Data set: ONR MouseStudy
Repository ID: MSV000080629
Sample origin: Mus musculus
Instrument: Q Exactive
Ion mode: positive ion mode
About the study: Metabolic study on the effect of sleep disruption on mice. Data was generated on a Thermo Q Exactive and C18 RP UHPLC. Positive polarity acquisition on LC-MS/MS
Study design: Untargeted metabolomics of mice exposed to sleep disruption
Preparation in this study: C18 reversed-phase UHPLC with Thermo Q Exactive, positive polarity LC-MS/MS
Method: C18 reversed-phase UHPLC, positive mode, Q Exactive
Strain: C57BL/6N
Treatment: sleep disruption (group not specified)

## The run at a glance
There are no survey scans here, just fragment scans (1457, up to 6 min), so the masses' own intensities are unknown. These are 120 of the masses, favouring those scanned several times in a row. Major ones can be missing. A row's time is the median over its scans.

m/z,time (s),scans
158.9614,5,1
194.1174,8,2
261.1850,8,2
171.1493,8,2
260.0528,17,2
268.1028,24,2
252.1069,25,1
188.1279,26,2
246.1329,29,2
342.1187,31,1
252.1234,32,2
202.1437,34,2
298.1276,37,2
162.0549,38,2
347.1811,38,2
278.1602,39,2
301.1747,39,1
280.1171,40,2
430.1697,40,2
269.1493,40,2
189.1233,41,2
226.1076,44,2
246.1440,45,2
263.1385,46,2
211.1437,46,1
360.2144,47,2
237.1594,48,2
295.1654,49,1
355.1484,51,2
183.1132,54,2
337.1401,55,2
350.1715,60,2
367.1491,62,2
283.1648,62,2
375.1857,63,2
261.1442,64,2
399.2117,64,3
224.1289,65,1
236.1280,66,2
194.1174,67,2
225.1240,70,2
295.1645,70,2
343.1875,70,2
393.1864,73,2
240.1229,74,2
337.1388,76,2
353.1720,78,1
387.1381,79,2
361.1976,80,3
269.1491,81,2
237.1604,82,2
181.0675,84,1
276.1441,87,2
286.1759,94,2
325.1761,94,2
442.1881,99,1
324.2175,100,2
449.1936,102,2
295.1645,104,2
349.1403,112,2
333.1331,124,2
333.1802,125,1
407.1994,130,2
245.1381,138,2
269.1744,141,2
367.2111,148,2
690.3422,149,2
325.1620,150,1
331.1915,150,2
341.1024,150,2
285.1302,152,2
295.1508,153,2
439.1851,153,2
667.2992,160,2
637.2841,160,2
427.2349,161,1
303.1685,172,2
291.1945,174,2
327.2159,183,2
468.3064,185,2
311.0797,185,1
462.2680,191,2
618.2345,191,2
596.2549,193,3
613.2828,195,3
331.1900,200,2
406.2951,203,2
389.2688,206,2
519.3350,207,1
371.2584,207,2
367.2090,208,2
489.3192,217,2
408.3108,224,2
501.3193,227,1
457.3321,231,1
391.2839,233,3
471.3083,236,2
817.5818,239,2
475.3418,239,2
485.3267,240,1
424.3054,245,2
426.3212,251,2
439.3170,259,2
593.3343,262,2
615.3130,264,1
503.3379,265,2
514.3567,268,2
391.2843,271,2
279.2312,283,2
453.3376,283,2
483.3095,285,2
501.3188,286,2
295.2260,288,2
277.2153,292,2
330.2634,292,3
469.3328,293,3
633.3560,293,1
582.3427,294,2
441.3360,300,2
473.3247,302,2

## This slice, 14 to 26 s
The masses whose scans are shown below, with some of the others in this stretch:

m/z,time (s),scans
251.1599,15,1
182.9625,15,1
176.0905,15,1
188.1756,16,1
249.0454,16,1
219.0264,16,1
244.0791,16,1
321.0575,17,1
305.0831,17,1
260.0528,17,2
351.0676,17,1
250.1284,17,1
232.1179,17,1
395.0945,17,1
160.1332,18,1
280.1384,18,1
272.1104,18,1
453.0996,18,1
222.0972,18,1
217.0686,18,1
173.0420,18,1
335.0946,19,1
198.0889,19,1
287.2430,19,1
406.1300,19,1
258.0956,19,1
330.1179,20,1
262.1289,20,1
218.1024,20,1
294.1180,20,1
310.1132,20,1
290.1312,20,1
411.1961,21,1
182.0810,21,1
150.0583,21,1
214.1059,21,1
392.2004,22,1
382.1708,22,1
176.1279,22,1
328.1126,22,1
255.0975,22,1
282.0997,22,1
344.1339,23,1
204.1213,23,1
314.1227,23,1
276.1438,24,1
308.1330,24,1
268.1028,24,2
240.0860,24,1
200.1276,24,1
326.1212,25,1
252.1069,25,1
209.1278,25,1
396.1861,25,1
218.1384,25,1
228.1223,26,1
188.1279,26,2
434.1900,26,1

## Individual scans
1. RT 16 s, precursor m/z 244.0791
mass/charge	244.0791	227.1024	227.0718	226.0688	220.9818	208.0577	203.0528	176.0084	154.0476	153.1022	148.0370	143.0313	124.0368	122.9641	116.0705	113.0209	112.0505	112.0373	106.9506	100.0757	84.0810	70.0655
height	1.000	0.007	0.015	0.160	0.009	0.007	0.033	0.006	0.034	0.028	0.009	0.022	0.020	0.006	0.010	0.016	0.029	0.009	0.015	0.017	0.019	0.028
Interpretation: [M+Na]+ of C8H15NO6; a weak lead is N-acetylglucosamine, CC(=O)NC1C(O)OC(CO)C(O)C1O or something close to it.
Possible structures for C8H15NO6 [M+Na]+ (probability): 35% N-acetylglucosamine, CC(=O)NC1C(O)OC(CO)C(O)C1O | 12% N-Acetyl-D-Mannosamine, CC(=O)NC(C=O)C(O)C(O)C(O)CO | 53% not listed
Peak assignments: 70.0655 = C4H8N+ (C4H7NaO6 lost) | 84.0810 = C5H10N+ (C3H5NaO6 lost) | 100.0757 = C5H10NO+ (C3H5NaO5 lost) | 112.0373 = C3H7NNaO2+ (C5H8O4 lost) | 113.0209 = C3H6NaO3+ (C5H9NO3 lost) | 116.0705 = C5H10NO2+ (C3H5NaO4 lost) | 124.0368 = C4H7NNaO2+ (C4H8O4 lost) | 143.0313 = C4H8NaO4+ (C4H7NO2 lost) | 154.0476 = C5H9NNaO3+ (C3H6O3 lost) | 203.0528 = C6H12NaO6+ (C2H3N lost) | 226.0688 = C8H13NNaO5+ (H2O lost) | 244.0791 = precursor

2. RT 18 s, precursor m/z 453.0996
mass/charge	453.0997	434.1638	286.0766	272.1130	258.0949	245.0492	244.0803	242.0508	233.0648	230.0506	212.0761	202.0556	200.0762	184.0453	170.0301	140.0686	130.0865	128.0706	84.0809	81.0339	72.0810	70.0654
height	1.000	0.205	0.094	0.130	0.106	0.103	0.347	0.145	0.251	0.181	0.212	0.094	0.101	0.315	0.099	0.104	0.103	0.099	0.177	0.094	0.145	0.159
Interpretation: By mass alone: 84.0809 C5H10N+, 81.0339 C5H5O+, 72.0810 C4H10N+, 70.0654 C4H8N+.

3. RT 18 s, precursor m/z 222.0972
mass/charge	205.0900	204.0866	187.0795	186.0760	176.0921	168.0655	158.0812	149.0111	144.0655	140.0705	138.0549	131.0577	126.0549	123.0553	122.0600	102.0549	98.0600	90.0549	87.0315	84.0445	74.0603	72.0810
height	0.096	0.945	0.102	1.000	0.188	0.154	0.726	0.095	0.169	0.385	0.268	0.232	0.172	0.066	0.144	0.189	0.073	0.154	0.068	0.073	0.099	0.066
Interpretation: Appears at about the same time as scan 1, and the two masses fit one molecule, C8H15NO6, as [M+Na]+ there and [M+H]+ here. That would make the ion C8H16NO6+.
Peak assignments: 84.0445 = C4H6NO+ (C4H10O5 lost) | 90.0549 = C3H8NO2+ (C5H8O4 lost) | 98.0600 = C5H8NO+ (C3H8O5 lost) | 102.0549 = C4H8NO2+ (C4H8O4 lost) | 122.0600 = C7H8NO+ | 126.0549 = C6H8NO2+ | 138.0549 = C7H8NO2+ | 140.0705 = C7H10NO2+ | 144.0655 = C6H10NO3+ (C2H6O3 lost) | 158.0812 = C7H12NO3+ (CH2O2 + H2O lost) | 168.0655 = C8H10NO3+ (3 H2O lost) | 186.0760 = C8H12NO4+ (2 H2O lost) | 204.0866 = C8H14NO5+ (H2O lost)

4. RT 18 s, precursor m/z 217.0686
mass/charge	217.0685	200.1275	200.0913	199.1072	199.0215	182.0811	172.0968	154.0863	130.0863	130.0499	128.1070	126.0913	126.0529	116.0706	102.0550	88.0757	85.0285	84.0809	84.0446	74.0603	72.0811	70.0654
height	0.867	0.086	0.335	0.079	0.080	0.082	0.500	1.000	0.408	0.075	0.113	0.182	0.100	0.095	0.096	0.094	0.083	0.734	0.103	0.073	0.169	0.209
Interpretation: By mass alone: 84.0446 C4H6NO+, 74.0603 C3H8NO+, 70.0654 C4H8N+.

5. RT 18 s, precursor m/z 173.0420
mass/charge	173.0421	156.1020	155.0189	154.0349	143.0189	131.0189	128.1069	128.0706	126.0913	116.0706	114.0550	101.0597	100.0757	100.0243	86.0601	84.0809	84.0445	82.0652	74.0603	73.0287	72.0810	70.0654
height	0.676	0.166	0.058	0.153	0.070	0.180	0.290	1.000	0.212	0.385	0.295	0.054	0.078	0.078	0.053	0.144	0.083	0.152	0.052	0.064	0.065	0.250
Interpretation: By mass alone: 73.0287 C3H5O2+.

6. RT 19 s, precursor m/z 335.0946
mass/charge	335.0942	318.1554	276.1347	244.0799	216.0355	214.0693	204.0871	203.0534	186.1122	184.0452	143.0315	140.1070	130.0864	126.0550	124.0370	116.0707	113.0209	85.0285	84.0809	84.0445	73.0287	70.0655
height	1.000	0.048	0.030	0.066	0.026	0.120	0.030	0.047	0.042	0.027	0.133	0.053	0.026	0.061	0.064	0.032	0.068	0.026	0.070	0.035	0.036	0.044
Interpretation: Losses from the precursor: C5H8O4 to 203.0534. By mass alone: 116.0707 C5H10NO2+, 85.0285 C4H5O2+, 84.0809 C5H10N+, 84.0445 C4H6NO+, 73.0287 C3H5O2+, 70.0655 C4H8N+.

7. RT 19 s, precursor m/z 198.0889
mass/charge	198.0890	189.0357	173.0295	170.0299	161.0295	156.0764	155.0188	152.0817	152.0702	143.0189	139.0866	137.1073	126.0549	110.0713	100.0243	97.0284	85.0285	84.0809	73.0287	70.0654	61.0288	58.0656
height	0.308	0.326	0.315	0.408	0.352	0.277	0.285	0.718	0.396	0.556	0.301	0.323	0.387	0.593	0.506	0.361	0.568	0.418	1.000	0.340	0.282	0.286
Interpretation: By mass alone: 156.0764 C6H10N3O2+, 85.0285 C4H5O2+, 84.0809 C5H10N+, 73.0287 C3H5O2+, 70.0654 C4H8N+, 61.0288 C2H5O2+, 58.0656 C3H8N+.

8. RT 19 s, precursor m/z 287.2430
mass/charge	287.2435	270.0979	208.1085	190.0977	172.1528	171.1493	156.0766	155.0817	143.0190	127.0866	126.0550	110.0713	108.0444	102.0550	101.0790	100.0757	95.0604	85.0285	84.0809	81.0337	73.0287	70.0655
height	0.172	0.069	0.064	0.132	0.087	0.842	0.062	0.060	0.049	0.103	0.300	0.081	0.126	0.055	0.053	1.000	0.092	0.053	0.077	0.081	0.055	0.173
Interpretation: [M+H]+ of C14H30N4O2; best candidate, uncertain: N1,N12-Diacetylspermine, CC(=O)NCCCNCCCCNCCCNC(C)=O.
Possible structures for C14H30N4O2 [M+H]+ (probability): 66% N1,N12-Diacetylspermine, CC(=O)NCCCNCCCCNCCCNC(C)=O | 34% not listed
Peak assignments: 70.0655 = C4H8N+ | 73.0287 = C3H5O2+ | 81.0337 = C5H5O+ | 84.0809 = C5H10N+ | 85.0285 = C4H5O2+ | 95.0604 = C5H7N2+ | 100.0757 = C5H10NO+ (C9H21N3O lost) | 102.0550 = C4H8NO2+ (C10H23N3 lost) | 108.0444 = C6H6NO+ | 110.0713 = C5H8N3+ | 126.0550 = C6H8NO2+ | 127.0866 = C6H11N2O+ (C8H20N2O lost) | 155.0817 = C7H11N2O2+ | 156.0766 = C6H10N3O2+ | 171.1493 = C9H19N2O+ (C5H12N2O lost) | 287.2435 = precursor

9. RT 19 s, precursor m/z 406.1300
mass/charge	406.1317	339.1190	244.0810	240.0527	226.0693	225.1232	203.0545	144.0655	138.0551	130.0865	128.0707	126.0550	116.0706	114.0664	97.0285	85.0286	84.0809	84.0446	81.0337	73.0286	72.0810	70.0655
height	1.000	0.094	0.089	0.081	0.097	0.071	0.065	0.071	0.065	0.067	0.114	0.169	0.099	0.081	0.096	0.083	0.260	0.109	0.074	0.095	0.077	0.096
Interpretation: [M+Na]+ of C14H25NO11; a weak lead is Gal.beta.1-4GlcNAc, CC(=O)NC1C(O)OC(CO)C(OC2OC(CO)C(O)C(O)C2O)C1O or something close to it. A better scan would help confirm this.
Peak assignments: 70.0655 = C4H8N+ | 72.0810 = C4H10N+ | 73.0286 = C3H5O2+ | 81.0337 = C5H5O+ | 84.0446 = C4H6NO+ | 84.0809 = C5H10N+ | 85.0286 = C4H5O2+ | 97.0285 = C5H5O2+ | 116.0706 = C5H10NO2+ | 126.0550 = C6H8NO2+ | 128.0707 = C6H10NO2+ | 130.0865 = C6H12NO2+ | 138.0551 = C7H8NO2+ | 144.0655 = C6H10NO3+ | 203.0545 = C8H11O6+ | 226.0693 = C8H13NNaO5+ (C6H12O6 lost) | 244.0810 = C10H14NO6+ | 406.1317 = precursor

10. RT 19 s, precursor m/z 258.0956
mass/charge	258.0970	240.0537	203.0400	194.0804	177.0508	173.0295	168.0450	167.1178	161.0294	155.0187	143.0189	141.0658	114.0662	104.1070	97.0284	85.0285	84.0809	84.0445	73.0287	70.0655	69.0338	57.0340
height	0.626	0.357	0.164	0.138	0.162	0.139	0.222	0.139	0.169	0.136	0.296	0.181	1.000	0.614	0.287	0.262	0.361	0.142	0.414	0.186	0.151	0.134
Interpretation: Losses from the precursor: CH2O2 + H2O to 194.0804. By mass alone: 141.0658 C6H9N2O2+, 104.1070 C5H14NO+, 85.0285 C4H5O2+, 84.0809 C5H10N+, 84.0445 C4H6NO+, 73.0287 C3H5O2+, 70.0655 C4H8N+, 69.0338 C4H5O+, 57.0340 C3H5O+.

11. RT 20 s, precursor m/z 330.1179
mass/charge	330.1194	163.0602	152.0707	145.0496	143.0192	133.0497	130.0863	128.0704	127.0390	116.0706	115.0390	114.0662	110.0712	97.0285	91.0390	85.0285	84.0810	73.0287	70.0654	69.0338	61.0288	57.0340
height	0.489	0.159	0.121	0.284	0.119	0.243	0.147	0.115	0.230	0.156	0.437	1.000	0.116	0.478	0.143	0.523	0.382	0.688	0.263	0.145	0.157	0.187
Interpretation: Tentative composition C14H20NO8+.
Peak assignments: 57.0340 = C3H5O+ | 61.0288 = C2H5O2+ | 69.0338 = C4H5O+ | 70.0654 = C4H8N+ | 73.0287 = C3H5O2+ | 84.0810 = C5H10N+ | 85.0285 = C4H5O2+ | 91.0390 = C3H7O3+ | 97.0285 = C5H5O2+ | 115.0390 = C5H7O3+ | 127.0390 = C6H7O3+ | 128.0704 = C6H10NO2+ | 130.0863 = C6H12NO2+ | 133.0497 = C5H9O4+ (C9H11NO4 lost) | 145.0496 = C6H9O4+ (C8H11NO4 lost) | 152.0707 = C8H10NO2+ (C6H10O6 lost) | 163.0602 = C6H11O5+ (C8H9NO3 lost) | 330.1194 = precursor

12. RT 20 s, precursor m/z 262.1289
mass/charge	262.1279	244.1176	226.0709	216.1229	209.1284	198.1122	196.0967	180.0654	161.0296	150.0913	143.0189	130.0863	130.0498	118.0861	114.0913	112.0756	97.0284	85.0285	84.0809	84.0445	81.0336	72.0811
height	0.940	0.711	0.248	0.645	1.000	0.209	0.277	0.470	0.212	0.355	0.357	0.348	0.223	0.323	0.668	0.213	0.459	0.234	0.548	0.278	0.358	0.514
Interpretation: Tentative composition C11H20NO6+. A better scan would help confirm this.
Peak assignments: 72.0811 = C4H10N+ (C7H10O6 lost) | 81.0336 = C5H5O+ (C6H15NO5 lost) | 84.0445 = C4H6NO+ (C7H14O5 lost) | 84.0809 = C5H10N+ (C6H10O6 lost) | 85.0285 = C4H5O2+ (C7H15NO4 lost) | 97.0284 = C5H5O2+ (C6H15NO4 lost) | 112.0756 = C6H10NO+ (C5H10O5 lost) | 114.0913 = C6H12NO+ (C5H8O5 lost) | 118.0861 = C5H12NO2+ (C6H8O4 lost) | 130.0498 = C5H8NO3+ (C6H12O3 lost) | 130.0863 = C6H12NO2+ (C5H8O4 lost) | 150.0913 = C9H12NO+ | 180.0654 = C9H10NO3+ | 196.0967 = C10H14NO3+ | 198.1122 = C10H16NO3+ (CH2O2 + H2O lost) | 216.1229 = C10H18NO4+ (CH2O2 lost) | 244.1176 = C11H18NO5+ (H2O lost) | 262.1279 = precursor

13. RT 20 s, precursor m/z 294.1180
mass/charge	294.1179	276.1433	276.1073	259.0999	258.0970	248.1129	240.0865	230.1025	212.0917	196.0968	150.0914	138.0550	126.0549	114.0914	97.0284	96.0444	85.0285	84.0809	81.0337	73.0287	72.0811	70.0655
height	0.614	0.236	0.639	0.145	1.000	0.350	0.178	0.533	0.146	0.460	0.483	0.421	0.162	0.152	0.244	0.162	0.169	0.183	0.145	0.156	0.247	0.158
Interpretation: Ion C11H20NO8+, likely [M+H]+ of C11H19NO8; structure open.
Possible structures for C11H19NO8 [M+H]+ (probability): 14% CC(C)C(NC(=O)C1OC(O)C(O)C(O)C1O)C(=O)O (in silico) | 3% CC(C)C(NC(=O)C(O)C(O)C(O)C(O)C=O)C(=O)O (in silico) | 83% not listed
Peak assignments: 70.0655 = C4H8N+ | 72.0811 = C4H10N+ | 73.0287 = C3H5O2+ | 81.0337 = C5H5O+ | 84.0809 = C5H10N+ | 85.0285 = C4H5O2+ | 96.0444 = C5H6NO+ (C6H14O7 lost) | 97.0284 = C5H5O2+ (C6H15NO6 lost) | 114.0914 = C6H12NO+ (C5H8O7 lost) | 126.0549 = C6H8NO2+ (C5H12O6 lost) | 138.0550 = C7H8NO2+ | 150.0914 = C9H12NO+ | 196.0968 = C10H14NO3+ | 212.0917 = C10H14NO4+ | 230.1025 = C10H16NO5+ (CH2O2 + H2O lost) | 240.0865 = C11H14NO5+ (3 H2O lost) | 248.1129 = C10H18NO6+ (CH2O2 lost) | 258.0970 = C11H16NO6+ (2 H2O lost) | 276.1073 = C11H18NO7+ (H2O lost) | 294.1179 = precursor

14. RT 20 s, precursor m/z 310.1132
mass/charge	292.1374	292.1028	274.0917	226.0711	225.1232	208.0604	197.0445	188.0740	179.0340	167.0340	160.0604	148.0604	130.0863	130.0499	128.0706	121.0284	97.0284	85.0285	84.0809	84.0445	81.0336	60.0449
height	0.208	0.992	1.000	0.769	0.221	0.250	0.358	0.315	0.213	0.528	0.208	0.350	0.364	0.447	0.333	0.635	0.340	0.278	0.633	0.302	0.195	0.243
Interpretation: [M+H]+ of C11H19NO9; best candidate, uncertain: N-acetylneuraminate, CC(=O)NC1C(O)CC(O)(C(=O)O)OC1C(O)C(O)CO.
Possible structures for C11H19NO9 [M+H]+ (probability): 60% N-acetylneuraminate, CC(=O)NC1C(O)CC(O)(C(=O)O)OC1C(O)C(O)CO | 8% Aceneuramic acid, CC(=O)NC(C(O)CC(=O)C(=O)O)C(O)C(O)C(O)CO | 4% CC(=O)NC(C(O)C(O)CO)C1OC(O)(C(=O)O)CC1O | 3% CC(=O)NC1C(O)CC2(OC1C(O)C(O)CO)OC2(O)O | 25% not listed
Peak assignments: 60.0449 = C2H6NO+ | 81.0336 = C5H5O+ | 84.0445 = C4H6NO+ | 84.0809 = C5H10N+ | 85.0285 = C4H5O2+ | 97.0284 = C5H5O2+ | 121.0284 = C7H5O2+ | 128.0706 = C6H10NO2+ (C5H10O7 lost) | 130.0499 = C5H8NO3+ (C6H12O6 lost) | 130.0863 = C6H12NO2+ (C5H8O7 lost) | 148.0604 = C5H10NO4+ (C6H10O5 lost) | 160.0604 = C6H10NO4+ (C5H10O5 lost) | 167.0340 = C8H7O4+ | 179.0340 = C9H7O4+ | 197.0445 = C9H9O5+ | 208.0604 = C10H10NO4+ | 226.0711 = C10H12NO5+ | 274.0917 = C11H16NO7+ (2 H2O lost) | 292.1028 = C11H18NO8+ (H2O lost)

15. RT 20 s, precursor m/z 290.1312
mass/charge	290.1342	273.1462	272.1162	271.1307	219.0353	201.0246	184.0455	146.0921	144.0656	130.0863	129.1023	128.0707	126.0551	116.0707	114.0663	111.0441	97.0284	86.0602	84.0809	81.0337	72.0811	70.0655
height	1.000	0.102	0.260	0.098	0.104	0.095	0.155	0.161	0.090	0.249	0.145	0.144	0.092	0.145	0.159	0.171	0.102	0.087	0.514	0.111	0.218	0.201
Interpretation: By mass alone: 116.0707 C5H10NO2+, 86.0602 C4H8NO+, 84.0809 C5H10N+, 72.0811 C4H10N+, 70.0655 C4H8N+.

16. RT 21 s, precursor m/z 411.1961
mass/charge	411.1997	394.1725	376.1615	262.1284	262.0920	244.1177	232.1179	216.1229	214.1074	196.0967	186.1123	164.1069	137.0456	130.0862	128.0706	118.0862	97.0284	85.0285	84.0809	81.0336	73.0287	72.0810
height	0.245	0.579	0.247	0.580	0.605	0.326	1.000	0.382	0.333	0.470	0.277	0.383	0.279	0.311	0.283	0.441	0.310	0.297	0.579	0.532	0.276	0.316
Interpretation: By mass alone: 118.0862 C5H12NO2+, 85.0285 C4H5O2+, 84.0809 C5H10N+, 73.0287 C3H5O2+, 72.0810 C4H10N+.

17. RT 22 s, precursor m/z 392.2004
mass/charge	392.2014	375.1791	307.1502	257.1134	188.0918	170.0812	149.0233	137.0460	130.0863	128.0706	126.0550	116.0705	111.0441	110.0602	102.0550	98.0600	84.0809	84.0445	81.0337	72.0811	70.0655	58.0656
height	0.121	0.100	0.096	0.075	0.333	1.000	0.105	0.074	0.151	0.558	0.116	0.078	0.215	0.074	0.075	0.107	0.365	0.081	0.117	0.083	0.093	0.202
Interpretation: By mass alone: 116.0705 C5H10NO2+, 102.0550 C4H8NO2+, 84.0809 C5H10N+, 84.0445 C4H6NO+, 72.0811 C4H10N+, 70.0655 C4H8N+, 58.0656 C3H8N+. Candidate ion formulas, none certain: C18H35NO4PS+ 0.14.

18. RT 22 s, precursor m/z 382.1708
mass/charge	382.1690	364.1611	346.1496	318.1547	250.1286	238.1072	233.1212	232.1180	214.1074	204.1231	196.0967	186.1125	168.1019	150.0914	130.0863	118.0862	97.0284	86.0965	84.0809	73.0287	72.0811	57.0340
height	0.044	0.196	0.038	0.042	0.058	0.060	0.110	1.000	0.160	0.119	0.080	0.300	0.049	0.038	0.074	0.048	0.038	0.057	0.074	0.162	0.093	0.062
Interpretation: Composition C15H28NO10+; not identified further.
Peak assignments: 57.0340 = C3H5O+ | 72.0811 = C4H10N+ | 73.0287 = C3H5O2+ | 84.0809 = C5H10N+ | 86.0965 = C5H12N+ | 118.0862 = C5H12NO2+ | 130.0863 = C6H12NO2+ | 168.1019 = C9H14NO2+ | 186.1125 = C9H16NO3+ (C6H12O7 lost) | 196.0967 = C10H14NO3+ | 204.1231 = C9H18NO4+ (C6H10O6 lost) | 214.1074 = C10H16NO4+ (C5H12O6 lost) | 232.1180 = C10H18NO5+ (C5H10O5 lost) | 238.1072 = C12H16NO4+ | 250.1286 = C10H20NO6+ (C5H8O4 lost) | 318.1547 = C14H24NO7+ (CH2O2 + H2O lost) | 364.1611 = C15H26NO9+ (H2O lost) | 382.1690 = precursor

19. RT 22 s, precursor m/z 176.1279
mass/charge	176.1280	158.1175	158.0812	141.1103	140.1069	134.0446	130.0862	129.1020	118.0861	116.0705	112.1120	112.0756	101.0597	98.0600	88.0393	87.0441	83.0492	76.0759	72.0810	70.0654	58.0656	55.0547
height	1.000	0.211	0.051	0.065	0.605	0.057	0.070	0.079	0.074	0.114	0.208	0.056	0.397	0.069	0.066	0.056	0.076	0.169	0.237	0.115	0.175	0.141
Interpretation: [M+H]+ of C8H17NO3; best candidate, uncertain: 5-(2-hydroxypropylamino)pentanoic acid, CC(O)CNCCCCC(=O)O.
Possible structures for C8H17NO3 [M+H]+ (probability): 62% 5-(2-hydroxypropylamino)pentanoic acid, CC(O)CNCCCCC(=O)O | 38% not listed
Peak assignments: 55.0547 = C4H7+ (C4H11NO3 lost) | 58.0656 = C3H8N+ (C5H10O3 lost) | 70.0654 = C4H8N+ (C4H10O3 lost) | 72.0810 = C4H10N+ (C4H8O3 lost) | 76.0759 = C3H10NO+ (C5H8O2 lost) | 83.0492 = C5H7O+ | 87.0441 = C4H7O2+ (C4H11NO lost) | 88.0393 = C3H6NO2+ (C5H12O lost) | 98.0600 = C5H8NO+ | 101.0597 = C5H9O2+ (C3H9NO lost) | 112.0756 = C6H10NO+ | 112.1120 = C7H14N+ (CH2O2 + H2O lost) | 116.0705 = C5H10NO2+ (C3H8O lost) | 118.0861 = C5H12NO2+ (C3H6O lost) | 130.0862 = C6H12NO2+ (C2H6O lost) | 140.1069 = C8H14NO+ (2 H2O lost) | 158.1175 = C8H16NO2+ (H2O lost) | 176.1280 = precursor

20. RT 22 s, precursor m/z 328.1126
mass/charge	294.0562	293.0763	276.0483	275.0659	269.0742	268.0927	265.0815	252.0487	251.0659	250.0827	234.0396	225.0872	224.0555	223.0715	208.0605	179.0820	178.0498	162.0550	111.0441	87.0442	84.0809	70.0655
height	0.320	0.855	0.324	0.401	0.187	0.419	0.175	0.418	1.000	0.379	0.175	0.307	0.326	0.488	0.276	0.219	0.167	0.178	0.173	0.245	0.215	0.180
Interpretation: Reads as metal adduct ion.

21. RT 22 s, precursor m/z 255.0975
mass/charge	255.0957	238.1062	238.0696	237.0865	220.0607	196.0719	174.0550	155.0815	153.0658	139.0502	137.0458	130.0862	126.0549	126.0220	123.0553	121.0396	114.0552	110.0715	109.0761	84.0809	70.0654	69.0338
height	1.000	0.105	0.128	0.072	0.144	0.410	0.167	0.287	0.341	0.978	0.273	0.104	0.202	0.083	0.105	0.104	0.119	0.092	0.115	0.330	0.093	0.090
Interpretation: Composition C11H15N2O5+; not identified further. A better scan would help confirm this.
Peak assignments: 69.0338 = C4H5O+ (C7H10N2O4 lost) | 70.0654 = C4H8N+ (C7H7NO5 lost) | 84.0809 = C5H10N+ (C6H5NO5 lost) | 109.0761 = C6H9N2+ (C5H6O5 lost) | 114.0552 = C5H8NO2+ (C6H7NO3 lost) | 121.0396 = C6H5N2O+ (C5H10O4 lost) | 123.0553 = C6H7N2O+ (C5H8O4 lost) | 126.0549 = C6H8NO2+ (C5H7NO3 lost) | 130.0862 = C6H12NO2+ (C5H3NO3 lost) | 139.0502 = C6H7N2O2+ (C5H8O3 lost) | 153.0658 = C7H9N2O2+ (C4H6O3 lost) | 155.0815 = C7H11N2O2+ (C4H4O3 lost) | 174.0550 = C10H8NO2+ | 196.0719 = C10H12O4+• | 220.0607 = C11H10NO4+ (H2O + NH3 lost) | 237.0865 = C11H13N2O4+ (H2O lost) | 238.0696 = C11H12NO5+ (NH3 lost) | 255.0957 = precursor

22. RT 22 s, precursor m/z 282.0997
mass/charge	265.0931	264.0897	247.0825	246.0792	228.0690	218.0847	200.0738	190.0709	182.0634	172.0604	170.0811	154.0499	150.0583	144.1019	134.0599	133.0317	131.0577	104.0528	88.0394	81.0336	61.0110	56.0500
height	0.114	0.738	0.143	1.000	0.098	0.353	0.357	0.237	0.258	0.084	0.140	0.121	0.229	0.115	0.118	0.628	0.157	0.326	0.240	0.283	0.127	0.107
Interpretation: Ion C10H20NO6S+, likely [M+H]+ of C10H19NO6S; structure open.
Possible structures for C10H19NO6S [M+H]+ (probability): 12% CSCCC(NCC(=O)C(O)C(O)CO)C(=O)O | 88% not listed
Peak assignments: 56.0500 = C3H6N+ | 61.0110 = C2H5S+ | 81.0336 = C5H5O+ | 88.0394 = C3H6NO2+ (C7H14O4S lost) | 104.0528 = C4H10NS+ (C6H10O6 lost) | 133.0317 = C5H9O2S+ (C5H11NO4 lost) | 134.0599 = C8H8NO+ | 144.1019 = C7H14NO2+ (C3H6O4S lost) | 150.0583 = C5H12NO2S+ (C5H8O4 lost) | 154.0499 = C7H8NO3+ | 170.0811 = C8H12NO3+ | 172.0604 = C7H10NO4+ | 182.0634 = C9H12NOS+ | 190.0709 = C7H12NO5+ (C3H8OS lost) | 200.0738 = C9H14NO2S+ | 218.0847 = C9H16NO3S+ (CH2O2 + H2O lost) | 228.0690 = C10H14NO3S+ (3 H2O lost) | 246.0792 = C10H16NO4S+ (2 H2O lost) | 264.0897 = C10H18NO5S+ (H2O lost)

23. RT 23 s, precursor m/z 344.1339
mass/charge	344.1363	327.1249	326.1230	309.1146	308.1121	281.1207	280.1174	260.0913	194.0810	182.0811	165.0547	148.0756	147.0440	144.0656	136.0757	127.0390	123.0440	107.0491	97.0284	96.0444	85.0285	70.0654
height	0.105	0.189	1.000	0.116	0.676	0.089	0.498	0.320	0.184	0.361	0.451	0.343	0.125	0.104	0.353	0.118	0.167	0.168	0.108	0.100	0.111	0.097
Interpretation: Ion C15H22NO8+, likely [M+H]+ of C15H21NO8; structure open.
Possible structures for C15H21NO8 [M+H]+ (probability): 18% N-(1-deoxy-fructopyranos-1-yl)-tyrosine betaine, O=C(O)C(Cc1ccc(O)cc1)NCC1(O)OCC(O)C(O)C1O | 17% N-Fructosyl tyrosine, O=C(O)C(Cc1ccc(O)cc1)NCC1(O)OC(CO)C(O)C1O | 3% O=C(O)C(Cc1ccc(O)cc1)NCC(=O)C(O)C(O)C(O)CO | 62% not listed
Peak assignments: 70.0654 = C4H8N+ | 85.0285 = C4H5O2+ | 96.0444 = C5H6NO+ | 97.0284 = C5H5O2+ | 107.0491 = C7H7O+ | 123.0440 = C7H7O2+ | 127.0390 = C6H7O3+ | 136.0757 = C8H10NO+ | 144.0656 = C6H10NO3+ | 147.0440 = C9H7O2+ (C6H15NO6 lost) | 148.0756 = C9H10NO+ (C6H12O7 lost) | 165.0547 = C9H9O3+ (C6H13NO5 lost) | 182.0811 = C9H12NO3+ (C6H10O5 lost) | 194.0810 = C10H12NO3+ (C5H10O5 lost) | 260.0913 = C14H14NO4+ | 280.1174 = C14H18NO5+ (CH2O2 + H2O lost) | 308.1121 = C15H18NO6+ (2 H2O lost) | 326.1230 = C15H20NO7+ (H2O lost) | 344.1363 = precursor

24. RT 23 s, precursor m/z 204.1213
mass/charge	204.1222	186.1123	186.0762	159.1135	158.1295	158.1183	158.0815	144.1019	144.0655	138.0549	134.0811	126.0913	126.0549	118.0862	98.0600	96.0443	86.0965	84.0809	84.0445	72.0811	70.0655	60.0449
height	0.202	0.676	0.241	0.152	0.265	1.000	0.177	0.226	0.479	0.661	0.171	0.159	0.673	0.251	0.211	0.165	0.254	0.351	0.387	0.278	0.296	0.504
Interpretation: Composition C9H18NO4+; not identified further. A better scan would help confirm this.
Peak assignments: 60.0449 = C2H6NO+ (C7H12O3 lost) | 70.0655 = C4H8N+ (C5H10O4 lost) | 72.0811 = C4H10N+ (C5H8O4 lost) | 84.0445 = C4H6NO+ (C5H12O3 lost) | 84.0809 = C5H10N+ (C4H8O4 lost) | 86.0965 = C5H12N+ (C4H6O4 lost) | 96.0443 = C5H6NO+ | 98.0600 = C5H8NO+ (C4H10O3 lost) | 118.0862 = C5H12NO2+ (C4H6O2 lost) | 126.0549 = C6H8NO2+ | 126.0913 = C7H12NO+ (C2H6O3 lost) | 134.0811 = C5H12NO3+ (C4H6O lost) | 138.0549 = C7H8NO2+ | 144.0655 = C6H10NO3+ (C3H8O lost) | 144.1019 = C7H14NO2+ (C2H4O2 lost) | 158.0815 = C7H12NO3+ (C2H6O lost) | 158.1183 = C8H16NO2+ (CH2O2 lost) | 186.1123 = C9H16NO3+ (H2O lost) | 204.1222 = precursor

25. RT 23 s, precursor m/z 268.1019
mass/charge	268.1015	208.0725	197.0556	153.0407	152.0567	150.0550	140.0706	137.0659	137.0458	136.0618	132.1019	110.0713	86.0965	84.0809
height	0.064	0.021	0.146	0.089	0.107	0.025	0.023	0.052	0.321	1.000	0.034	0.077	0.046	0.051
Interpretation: [M+H]+ of C10H13N5O4, probably Adenosine, Nc1ncnc2c1ncn2C1OC(CO)C(O)C1O.
Possible structures for C10H13N5O4 [M+H]+ (probability): 72% Adenosine, Nc1ncnc2c1ncn2C1OC(CO)C(O)C1O | 28% not listed
Peak assignments: 84.0809 = C5H10N+ (C5H4N4O4 lost) | 110.0713 = C5H8N3+ (C5H6N2O4 lost) | 136.0618 = C5H6N5+ protonated adenine | 137.0458 = C5H5N4O+ (C5H9NO3 lost) | 152.0567 = C5H6N5O+ (C5H8O3 lost) | 153.0407 = C5H5N4O2+ (C5H9NO2 lost) | 197.0556 = C8H9N2O4+ (C2H5N3 lost) | 268.1015 = precursor

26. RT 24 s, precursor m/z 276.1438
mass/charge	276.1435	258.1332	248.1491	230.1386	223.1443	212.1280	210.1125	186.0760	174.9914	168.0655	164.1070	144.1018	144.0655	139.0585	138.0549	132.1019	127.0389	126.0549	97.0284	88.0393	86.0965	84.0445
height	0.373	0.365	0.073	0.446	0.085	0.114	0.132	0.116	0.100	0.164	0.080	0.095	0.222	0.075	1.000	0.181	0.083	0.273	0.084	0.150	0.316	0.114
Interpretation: Composition C12H22NO6+; not identified further.
Possible structures for C12H23NO7 [M+H-H2O]+ (probability): 25% CC(C)CC(NC(C=O)C(O)C(O)C(O)CO)C(=O)O | 6% CC(C)CC(NCC(=O)C(O)C(O)C(O)CO)C(=O)O | 69% not listed
Peak assignments: 84.0445 = C4H6NO+ (C8H16O5 lost) | 86.0965 = C5H12N+ (C7H10O6 lost) | 88.0393 = C3H6NO2+ (C9H16O4 lost) | 97.0284 = C5H5O2+ (C7H17NO4 lost) | 126.0549 = C6H8NO2+ (C6H14O4 lost) | 127.0389 = C6H7O3+ (C6H15NO3 lost) | 132.1019 = C6H14NO2+ (C6H8O4 lost) | 138.0549 = C7H8NO2+ | 144.0655 = C6H10NO3+ (C6H12O3 lost) | 144.1018 = C7H14NO2+ (C5H8O4 lost) | 164.1070 = C10H14NO+ | 186.0760 = C8H12NO4+ (C4H10O2 lost) | 210.1125 = C11H16NO3+ | 212.1280 = C11H18NO3+ (CH2O2 + H2O lost) | 230.1386 = C11H20NO4+ (CH2O2 lost) | 248.1491 = C11H22NO5+ (CO lost) | 258.1332 = C12H20NO5+ (H2O lost) | 276.1435 = precursor

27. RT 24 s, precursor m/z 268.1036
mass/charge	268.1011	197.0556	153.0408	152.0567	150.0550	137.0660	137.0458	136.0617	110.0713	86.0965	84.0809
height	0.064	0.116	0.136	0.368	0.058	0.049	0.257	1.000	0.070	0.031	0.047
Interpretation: [M+H]+ of C10H13N5O4; best candidate, uncertain: Adenosine, Nc1ncnc2c1ncn2C1OC(CO)C(O)C1O.
Possible structures for C10H13N5O4 [M+H]+ (probability): 65% Adenosine, Nc1ncnc2c1ncn2C1OC(CO)C(O)C1O | 35% not listed
Peak assignments: 84.0809 = C5H10N+ (C5H4N4O4 lost) | 110.0713 = C5H8N3+ (C5H6N2O4 lost) | 136.0617 = C5H6N5+ (C5H8O4 lost) | 137.0458 = C5H5N4O+ (C5H9NO3 lost) | 150.0550 = C8H8NO2+ (C2H6N4O2 lost) | 152.0567 = C5H6N5O+ (C5H8O3 lost) | 153.0408 = C5H5N4O2+ (C5H9NO2 lost) | 197.0556 = C8H9N2O4+ (C2H5N3 lost) | 268.1011 = precursor

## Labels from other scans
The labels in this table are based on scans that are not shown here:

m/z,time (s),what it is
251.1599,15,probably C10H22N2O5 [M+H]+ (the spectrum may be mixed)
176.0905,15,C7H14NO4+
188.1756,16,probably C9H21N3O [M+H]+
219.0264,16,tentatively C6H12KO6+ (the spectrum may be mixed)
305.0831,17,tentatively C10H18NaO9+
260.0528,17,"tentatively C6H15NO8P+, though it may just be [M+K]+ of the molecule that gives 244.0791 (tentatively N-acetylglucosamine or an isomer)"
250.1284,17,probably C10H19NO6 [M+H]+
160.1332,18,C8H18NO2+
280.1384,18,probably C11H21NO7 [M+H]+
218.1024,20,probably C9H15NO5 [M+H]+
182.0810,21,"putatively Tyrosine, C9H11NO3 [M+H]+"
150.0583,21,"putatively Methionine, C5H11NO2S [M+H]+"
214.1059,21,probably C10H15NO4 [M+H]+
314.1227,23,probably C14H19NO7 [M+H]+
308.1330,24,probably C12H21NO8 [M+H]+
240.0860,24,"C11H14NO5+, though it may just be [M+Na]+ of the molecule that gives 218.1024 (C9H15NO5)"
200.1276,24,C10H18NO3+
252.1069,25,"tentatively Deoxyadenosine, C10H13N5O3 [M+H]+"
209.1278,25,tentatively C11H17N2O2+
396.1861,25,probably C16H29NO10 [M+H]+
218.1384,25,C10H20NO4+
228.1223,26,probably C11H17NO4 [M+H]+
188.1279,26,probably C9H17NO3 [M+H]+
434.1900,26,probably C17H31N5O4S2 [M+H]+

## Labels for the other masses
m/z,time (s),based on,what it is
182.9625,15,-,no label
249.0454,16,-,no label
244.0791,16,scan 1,"tentatively N-acetylglucosamine or an isomer, C8H15NO6 [M+Na]+"
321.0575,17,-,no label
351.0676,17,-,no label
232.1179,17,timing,probably [M+H-H2O]+ of the molecule that gives 250.1284 (C10H19NO6)
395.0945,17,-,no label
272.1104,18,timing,probably [M+Na]+ of the molecule that gives 250.1284 (C10H19NO6)
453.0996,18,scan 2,no label
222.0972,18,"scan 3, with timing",probably [M+H]+ of the molecule that gives 244.0791 (tentatively N-acetylglucosamine or an isomer)
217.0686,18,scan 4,no label
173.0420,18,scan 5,no label
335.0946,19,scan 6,no label
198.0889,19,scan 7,no label
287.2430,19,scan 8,"tentatively N1,N12-Diacetylspermine, C14H30N4O2 [M+H]+"
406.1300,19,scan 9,"tentatively Gal.beta.1-4GlcNAc or an isomer, C14H25NO11 [M+Na]+"
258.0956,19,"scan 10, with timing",probably [M+H-2H2O]+ of the molecule that gives 294.1180 (C11H19NO8)
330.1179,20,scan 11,tentatively C14H20NO8+
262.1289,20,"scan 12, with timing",probably [M+H-H2O]+ of the molecule that gives 280.1384 (C11H21NO7)
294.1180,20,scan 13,probably C11H19NO8 [M+H]+
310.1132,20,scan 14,"tentatively N-acetylneuraminate, C11H19NO9 [M+H]+"
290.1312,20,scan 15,no label
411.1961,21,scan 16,no label
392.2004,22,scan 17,no label
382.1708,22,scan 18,C15H28NO10+
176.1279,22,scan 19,"tentatively 5-(2-hydroxypropylamino)pentanoic acid, C8H17NO3 [M+H]+"
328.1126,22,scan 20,probably a metal adduct ion
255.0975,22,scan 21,probably C11H15N2O5+
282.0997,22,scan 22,probably C10H19NO6S [M+H]+
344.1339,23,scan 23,probably C15H21NO8 [M+H]+
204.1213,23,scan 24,probably C9H18NO4+
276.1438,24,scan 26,C12H22NO6+
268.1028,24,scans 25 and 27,"likely Adenosine, C10H13N5O4 [M+H]+"
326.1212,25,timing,probably [M+H-H2O]+ of the molecule that gives 344.1339 (C15H21NO8)

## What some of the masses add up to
- At 16 s, 2 masses probably come from one molecule, tentatively N-acetylglucosamine or an isomer (C8H15NO6): 244.0791 [M+Na]+ and 222.0972 [M+H]+.
- At 17 s, 3 masses probably come from one molecule, C10H19NO6: 250.1284 [M+H]+, 272.1104 [M+Na]+ and 232.1179 [M+H-H2O]+.
- At 18 s, 2 masses probably come from one molecule, C11H21NO7: 280.1384 [M+H]+ and 262.1289 [M+H-H2O]+.
- At 20 s, 2 masses probably come from one molecule, C11H19NO8: 294.1180 [M+H]+ and 258.0956 [M+H-2H2O]+.
- At 23 s, 2 masses probably come from one molecule, C15H21NO8: 344.1339 [M+H]+ and 326.1212 [M+H-H2O]+.